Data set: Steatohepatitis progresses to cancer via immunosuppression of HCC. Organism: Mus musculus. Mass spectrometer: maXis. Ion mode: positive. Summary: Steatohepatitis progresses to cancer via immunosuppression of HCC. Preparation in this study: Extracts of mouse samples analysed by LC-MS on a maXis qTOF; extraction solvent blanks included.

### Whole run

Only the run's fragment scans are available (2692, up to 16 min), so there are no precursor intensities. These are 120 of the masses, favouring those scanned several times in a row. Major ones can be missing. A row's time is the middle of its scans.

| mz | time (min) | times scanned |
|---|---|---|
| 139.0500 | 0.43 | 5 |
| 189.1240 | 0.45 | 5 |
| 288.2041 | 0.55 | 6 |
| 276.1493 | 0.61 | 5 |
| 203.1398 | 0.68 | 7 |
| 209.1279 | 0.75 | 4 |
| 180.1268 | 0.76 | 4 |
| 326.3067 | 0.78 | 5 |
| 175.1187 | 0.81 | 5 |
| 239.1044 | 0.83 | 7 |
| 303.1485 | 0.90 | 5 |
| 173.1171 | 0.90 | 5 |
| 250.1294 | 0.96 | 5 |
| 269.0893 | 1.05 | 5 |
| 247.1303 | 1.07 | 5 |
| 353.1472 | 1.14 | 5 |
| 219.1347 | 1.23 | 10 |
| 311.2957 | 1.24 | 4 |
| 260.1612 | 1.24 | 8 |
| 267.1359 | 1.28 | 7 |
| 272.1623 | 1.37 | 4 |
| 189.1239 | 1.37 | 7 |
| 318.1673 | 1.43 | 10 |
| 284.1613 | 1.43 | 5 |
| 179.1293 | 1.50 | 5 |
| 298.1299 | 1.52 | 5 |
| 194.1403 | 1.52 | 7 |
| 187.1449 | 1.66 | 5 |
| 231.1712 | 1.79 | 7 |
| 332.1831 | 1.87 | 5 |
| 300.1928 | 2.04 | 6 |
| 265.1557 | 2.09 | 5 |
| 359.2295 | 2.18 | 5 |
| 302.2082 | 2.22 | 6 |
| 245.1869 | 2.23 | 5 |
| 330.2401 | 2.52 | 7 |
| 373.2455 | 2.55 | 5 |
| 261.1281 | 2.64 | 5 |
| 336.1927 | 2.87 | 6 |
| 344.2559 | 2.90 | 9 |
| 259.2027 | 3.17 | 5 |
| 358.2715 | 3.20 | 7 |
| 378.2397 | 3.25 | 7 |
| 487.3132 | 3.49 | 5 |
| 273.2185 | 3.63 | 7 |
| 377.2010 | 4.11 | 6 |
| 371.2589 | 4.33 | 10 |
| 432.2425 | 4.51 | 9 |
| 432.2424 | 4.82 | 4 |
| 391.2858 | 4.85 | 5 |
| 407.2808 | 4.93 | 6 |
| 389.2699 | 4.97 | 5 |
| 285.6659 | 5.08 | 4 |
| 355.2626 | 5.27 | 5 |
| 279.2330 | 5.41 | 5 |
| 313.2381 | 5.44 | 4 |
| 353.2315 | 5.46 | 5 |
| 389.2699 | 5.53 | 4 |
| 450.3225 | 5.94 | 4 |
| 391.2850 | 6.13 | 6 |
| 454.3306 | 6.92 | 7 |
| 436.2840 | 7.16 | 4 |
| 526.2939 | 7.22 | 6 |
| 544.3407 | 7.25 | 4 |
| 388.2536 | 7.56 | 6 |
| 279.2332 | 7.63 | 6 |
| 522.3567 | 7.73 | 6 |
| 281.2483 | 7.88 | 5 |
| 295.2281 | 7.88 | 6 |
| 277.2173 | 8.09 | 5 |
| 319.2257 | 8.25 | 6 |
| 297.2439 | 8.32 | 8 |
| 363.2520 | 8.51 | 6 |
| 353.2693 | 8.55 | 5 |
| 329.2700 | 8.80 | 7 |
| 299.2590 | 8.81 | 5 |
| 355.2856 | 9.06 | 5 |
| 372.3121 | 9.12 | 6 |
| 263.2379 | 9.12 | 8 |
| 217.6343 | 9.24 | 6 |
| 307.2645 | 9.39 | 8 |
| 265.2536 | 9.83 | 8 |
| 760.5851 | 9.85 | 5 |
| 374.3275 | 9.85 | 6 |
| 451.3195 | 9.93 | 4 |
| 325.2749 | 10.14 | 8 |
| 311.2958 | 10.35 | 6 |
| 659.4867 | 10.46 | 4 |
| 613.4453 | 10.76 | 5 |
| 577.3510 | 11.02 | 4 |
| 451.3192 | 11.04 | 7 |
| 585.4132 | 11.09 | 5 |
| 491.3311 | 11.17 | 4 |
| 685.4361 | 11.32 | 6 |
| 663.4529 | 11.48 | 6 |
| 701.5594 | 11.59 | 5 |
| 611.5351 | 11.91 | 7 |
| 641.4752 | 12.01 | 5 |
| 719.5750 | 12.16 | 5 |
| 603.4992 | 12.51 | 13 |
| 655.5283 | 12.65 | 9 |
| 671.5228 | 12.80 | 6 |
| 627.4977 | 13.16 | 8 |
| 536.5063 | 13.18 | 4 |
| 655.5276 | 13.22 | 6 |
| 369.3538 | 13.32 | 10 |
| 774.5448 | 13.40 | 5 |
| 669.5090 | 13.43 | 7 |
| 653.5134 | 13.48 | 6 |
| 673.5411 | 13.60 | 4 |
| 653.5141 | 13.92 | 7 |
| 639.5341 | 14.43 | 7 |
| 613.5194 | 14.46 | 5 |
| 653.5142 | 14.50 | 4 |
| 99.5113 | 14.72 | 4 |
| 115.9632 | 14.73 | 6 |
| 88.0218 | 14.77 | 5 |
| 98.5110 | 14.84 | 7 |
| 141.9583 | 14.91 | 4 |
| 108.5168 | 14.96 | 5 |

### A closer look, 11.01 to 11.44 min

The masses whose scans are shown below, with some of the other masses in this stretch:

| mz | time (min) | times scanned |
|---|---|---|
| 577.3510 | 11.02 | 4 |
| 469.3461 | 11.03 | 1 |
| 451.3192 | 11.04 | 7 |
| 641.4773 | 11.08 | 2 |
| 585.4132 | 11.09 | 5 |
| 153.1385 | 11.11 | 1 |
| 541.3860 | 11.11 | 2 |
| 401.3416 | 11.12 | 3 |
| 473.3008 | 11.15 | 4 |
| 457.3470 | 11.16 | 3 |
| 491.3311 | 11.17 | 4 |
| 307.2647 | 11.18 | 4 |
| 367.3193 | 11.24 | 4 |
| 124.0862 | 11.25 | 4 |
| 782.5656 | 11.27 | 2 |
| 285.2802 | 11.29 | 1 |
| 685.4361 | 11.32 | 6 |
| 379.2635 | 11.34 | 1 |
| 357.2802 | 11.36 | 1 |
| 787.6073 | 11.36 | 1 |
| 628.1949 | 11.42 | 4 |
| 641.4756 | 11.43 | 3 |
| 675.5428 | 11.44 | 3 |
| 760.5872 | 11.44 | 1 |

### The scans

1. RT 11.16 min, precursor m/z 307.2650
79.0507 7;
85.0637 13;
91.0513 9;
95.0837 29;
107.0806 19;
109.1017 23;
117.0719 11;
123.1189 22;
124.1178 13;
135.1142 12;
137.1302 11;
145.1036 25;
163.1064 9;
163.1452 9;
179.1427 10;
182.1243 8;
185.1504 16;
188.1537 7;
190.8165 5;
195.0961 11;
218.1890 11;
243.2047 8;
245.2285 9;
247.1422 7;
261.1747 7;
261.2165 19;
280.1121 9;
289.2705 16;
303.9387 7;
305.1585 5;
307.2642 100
Ion formula C20H35O2+; adduct and structure open. Some main peaks are unassigned, so the spectrum may be mixed.

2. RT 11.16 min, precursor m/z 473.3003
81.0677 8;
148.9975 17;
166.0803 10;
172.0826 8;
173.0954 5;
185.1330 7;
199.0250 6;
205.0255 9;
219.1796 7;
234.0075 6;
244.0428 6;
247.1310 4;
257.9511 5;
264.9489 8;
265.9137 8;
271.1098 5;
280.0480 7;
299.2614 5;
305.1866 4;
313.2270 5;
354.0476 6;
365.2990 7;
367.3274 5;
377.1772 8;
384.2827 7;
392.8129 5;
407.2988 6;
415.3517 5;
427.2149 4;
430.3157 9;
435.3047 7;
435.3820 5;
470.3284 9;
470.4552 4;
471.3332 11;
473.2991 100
Tentative composition C23H47NaO6P+. Another ion of the same compound would help confirm this.

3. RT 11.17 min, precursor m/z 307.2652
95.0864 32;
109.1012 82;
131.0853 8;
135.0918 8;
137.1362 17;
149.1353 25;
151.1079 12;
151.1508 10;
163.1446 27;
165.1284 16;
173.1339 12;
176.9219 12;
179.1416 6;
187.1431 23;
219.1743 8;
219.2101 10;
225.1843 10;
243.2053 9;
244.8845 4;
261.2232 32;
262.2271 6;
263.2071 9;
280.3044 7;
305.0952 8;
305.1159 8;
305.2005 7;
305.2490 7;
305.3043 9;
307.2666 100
Precursor loses C2H6O to 261.2232. Low-mass fragments fit 109.1012 C8H13+, 95.0864 C7H11+.

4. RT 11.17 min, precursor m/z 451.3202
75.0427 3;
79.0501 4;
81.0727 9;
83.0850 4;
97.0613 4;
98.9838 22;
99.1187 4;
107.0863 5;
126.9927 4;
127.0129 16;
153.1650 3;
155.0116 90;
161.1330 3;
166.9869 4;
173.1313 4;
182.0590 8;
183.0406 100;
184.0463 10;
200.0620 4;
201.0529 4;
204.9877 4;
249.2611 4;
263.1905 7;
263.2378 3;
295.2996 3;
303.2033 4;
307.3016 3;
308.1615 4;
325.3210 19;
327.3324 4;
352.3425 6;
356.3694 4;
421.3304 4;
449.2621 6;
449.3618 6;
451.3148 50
Tentative composition C23H48O6P+. This scan alone may not settle the call.

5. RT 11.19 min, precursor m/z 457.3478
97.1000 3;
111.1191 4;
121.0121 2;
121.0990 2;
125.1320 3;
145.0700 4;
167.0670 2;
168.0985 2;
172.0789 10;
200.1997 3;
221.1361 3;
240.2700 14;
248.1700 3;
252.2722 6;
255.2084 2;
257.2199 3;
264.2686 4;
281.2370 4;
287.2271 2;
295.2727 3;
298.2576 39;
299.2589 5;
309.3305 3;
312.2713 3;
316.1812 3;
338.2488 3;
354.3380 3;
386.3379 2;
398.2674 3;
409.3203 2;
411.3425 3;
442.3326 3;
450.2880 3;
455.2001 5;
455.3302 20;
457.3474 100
C25H49N2O3S+; most likely C25H48N2O3S as [M+H]+. No structure assigned. This scan alone may not settle the call. (p = 0.75).
Annotated peaks:
- 97.1000 C7H13+
- 125.1320 C9H17+
- 172.0789 C8H14NOS+
- 200.1997 C12H26NO+
- 257.2199 C14H29N2O2+
- 264.2686 C18H34N+
- 295.2727 C18H35N2O+
- 298.2576 C18H36NS+
- 312.2713 C19H38NS+
- 338.2488 C20H36NOS+
- 354.3380 C22H44NO2+
- 457.3474 precursor

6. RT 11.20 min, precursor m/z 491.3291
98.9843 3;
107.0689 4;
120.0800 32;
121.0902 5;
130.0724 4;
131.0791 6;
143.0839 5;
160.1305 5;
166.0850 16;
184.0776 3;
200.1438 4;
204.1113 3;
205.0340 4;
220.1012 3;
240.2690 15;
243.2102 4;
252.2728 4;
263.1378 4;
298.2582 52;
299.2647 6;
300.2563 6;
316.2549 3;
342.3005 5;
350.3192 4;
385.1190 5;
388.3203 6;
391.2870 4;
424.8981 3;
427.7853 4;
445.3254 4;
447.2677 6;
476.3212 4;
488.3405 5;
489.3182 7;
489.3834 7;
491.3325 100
Low-mass fragments fit 120.0800 C8H10N+, 107.0689 C4H11O3+.

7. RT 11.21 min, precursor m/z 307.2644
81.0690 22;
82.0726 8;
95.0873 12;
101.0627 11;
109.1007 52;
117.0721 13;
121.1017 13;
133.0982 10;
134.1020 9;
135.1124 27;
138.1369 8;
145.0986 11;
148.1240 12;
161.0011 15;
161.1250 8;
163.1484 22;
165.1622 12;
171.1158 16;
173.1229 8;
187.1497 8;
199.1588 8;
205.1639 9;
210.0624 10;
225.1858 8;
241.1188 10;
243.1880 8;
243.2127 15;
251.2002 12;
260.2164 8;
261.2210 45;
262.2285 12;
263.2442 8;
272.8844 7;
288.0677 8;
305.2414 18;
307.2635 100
Likely the lipid FA 18:3 ethyl ester (C20H34O2, [M+H]+).

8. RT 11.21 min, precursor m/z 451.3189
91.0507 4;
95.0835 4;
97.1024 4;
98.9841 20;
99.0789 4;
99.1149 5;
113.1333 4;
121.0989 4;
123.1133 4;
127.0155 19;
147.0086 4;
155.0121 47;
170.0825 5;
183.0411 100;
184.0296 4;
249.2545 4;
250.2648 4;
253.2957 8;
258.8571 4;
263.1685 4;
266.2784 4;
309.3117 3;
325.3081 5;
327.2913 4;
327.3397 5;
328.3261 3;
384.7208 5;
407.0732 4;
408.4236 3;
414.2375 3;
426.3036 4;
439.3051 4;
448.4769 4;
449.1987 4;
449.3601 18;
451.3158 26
A weak lead: LPA O-20:1, C23H47O6P, [M+H]+. This scan alone may not settle the call. (p = 0.69).
Annotated peaks:
- 98.9841 H4O4P+
- 127.0155 C2H8O4P+
- 183.0411 C5H12O5P+
- 325.3081 C21H41O2+
- 451.3158 precursor

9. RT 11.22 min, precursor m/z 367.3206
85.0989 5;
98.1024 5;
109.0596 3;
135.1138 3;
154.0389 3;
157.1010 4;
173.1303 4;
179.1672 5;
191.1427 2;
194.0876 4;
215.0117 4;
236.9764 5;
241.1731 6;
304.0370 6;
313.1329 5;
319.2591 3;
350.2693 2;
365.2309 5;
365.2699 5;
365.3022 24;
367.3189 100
Tentative composition C21H44NaO3+. This scan alone may not settle the call.

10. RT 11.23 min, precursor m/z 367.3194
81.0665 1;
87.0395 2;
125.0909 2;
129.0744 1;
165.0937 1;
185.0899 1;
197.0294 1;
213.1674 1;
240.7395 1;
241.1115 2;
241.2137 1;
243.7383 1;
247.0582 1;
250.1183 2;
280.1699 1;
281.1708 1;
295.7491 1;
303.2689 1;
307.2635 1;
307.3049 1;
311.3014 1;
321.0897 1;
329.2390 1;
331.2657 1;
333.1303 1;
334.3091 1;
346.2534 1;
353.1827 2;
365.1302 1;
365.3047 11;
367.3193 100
Tentative composition C21H44NaO3+. This scan alone may not settle the call.

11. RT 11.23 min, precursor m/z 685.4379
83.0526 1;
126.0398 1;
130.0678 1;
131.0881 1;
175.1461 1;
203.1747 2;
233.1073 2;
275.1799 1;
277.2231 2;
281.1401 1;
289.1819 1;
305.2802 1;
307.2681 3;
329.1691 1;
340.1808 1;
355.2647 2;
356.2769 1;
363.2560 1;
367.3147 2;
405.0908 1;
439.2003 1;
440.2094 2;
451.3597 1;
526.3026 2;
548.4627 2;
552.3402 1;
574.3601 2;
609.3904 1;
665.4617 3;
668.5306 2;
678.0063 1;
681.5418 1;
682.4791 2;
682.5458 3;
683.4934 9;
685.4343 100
Ion formula C42H63NaO4P+; adduct and structure open. Another ion of the same compound would help confirm this.

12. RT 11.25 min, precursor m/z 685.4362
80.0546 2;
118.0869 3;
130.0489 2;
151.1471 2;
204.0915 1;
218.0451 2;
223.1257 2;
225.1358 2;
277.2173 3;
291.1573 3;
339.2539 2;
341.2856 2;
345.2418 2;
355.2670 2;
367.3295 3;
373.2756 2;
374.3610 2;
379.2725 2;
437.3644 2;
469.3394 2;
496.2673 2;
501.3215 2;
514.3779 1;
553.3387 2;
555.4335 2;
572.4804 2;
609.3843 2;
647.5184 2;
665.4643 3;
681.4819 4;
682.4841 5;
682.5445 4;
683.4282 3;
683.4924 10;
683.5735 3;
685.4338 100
Tentative composition C42H63NaO4P+. Another ion of the same compound would help confirm this.

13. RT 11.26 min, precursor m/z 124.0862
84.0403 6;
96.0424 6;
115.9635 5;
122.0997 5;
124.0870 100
Tentative composition C6H10N3+. This scan alone may not settle the call.

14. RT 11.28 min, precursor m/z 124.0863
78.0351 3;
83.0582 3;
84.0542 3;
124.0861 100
Tentative composition C6H10N3+. This scan alone may not settle the call.

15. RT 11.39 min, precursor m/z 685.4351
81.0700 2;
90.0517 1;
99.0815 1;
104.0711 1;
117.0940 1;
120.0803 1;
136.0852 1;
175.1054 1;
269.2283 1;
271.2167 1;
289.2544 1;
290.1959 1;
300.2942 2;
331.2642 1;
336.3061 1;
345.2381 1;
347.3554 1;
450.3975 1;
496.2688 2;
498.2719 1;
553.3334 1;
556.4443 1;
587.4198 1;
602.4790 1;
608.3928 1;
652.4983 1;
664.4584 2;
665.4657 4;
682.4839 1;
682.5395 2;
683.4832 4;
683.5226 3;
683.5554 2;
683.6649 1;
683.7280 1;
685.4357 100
Low-mass fragments fit 120.0803 C8H10N+, 104.0711 C4H10NO2+, 81.0700 C6H9+.

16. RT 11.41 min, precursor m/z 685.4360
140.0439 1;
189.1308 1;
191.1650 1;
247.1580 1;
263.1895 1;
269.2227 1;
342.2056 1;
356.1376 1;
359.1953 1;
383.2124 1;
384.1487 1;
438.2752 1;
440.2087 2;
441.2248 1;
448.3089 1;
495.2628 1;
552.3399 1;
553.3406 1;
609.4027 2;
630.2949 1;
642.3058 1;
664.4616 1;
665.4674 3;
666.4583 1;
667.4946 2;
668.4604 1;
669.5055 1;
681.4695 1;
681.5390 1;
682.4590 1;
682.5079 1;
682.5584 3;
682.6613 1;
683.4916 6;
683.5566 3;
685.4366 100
Ion formula C42H63NaO4P+; adduct and structure open. Another ion of the same compound would help confirm this.

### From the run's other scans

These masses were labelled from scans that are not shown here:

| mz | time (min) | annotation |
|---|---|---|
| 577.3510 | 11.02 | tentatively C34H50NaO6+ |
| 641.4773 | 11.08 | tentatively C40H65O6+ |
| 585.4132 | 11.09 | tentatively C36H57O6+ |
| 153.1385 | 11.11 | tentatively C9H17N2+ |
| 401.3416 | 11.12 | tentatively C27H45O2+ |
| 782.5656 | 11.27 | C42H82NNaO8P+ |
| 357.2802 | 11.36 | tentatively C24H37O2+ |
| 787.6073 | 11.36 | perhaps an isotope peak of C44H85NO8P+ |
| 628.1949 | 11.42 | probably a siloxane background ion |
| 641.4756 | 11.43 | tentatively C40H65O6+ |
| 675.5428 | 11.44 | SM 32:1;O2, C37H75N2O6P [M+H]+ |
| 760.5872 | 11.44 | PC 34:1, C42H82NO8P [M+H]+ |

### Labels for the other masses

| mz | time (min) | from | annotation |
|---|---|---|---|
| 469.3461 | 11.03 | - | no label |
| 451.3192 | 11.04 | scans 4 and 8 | tentatively LPA O-20:1, C23H47O6P [M+H]+ |
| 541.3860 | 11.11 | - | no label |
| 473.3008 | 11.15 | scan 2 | tentatively C23H47NaO6P+ |
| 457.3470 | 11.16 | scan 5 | probably C25H48N2O3S [M+H]+ |
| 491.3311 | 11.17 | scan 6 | no label |
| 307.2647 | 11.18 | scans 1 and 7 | likely FA 18:3 ethyl ester, C20H34O2 [M+H]+ |
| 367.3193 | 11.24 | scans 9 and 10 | tentatively C21H44NaO3+ |
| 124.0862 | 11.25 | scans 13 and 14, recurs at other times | tentatively C6H10N3+ (perhaps background, or a peak's tail) |
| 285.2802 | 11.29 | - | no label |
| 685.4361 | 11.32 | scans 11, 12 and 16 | probably C42H63NaO4P+ |
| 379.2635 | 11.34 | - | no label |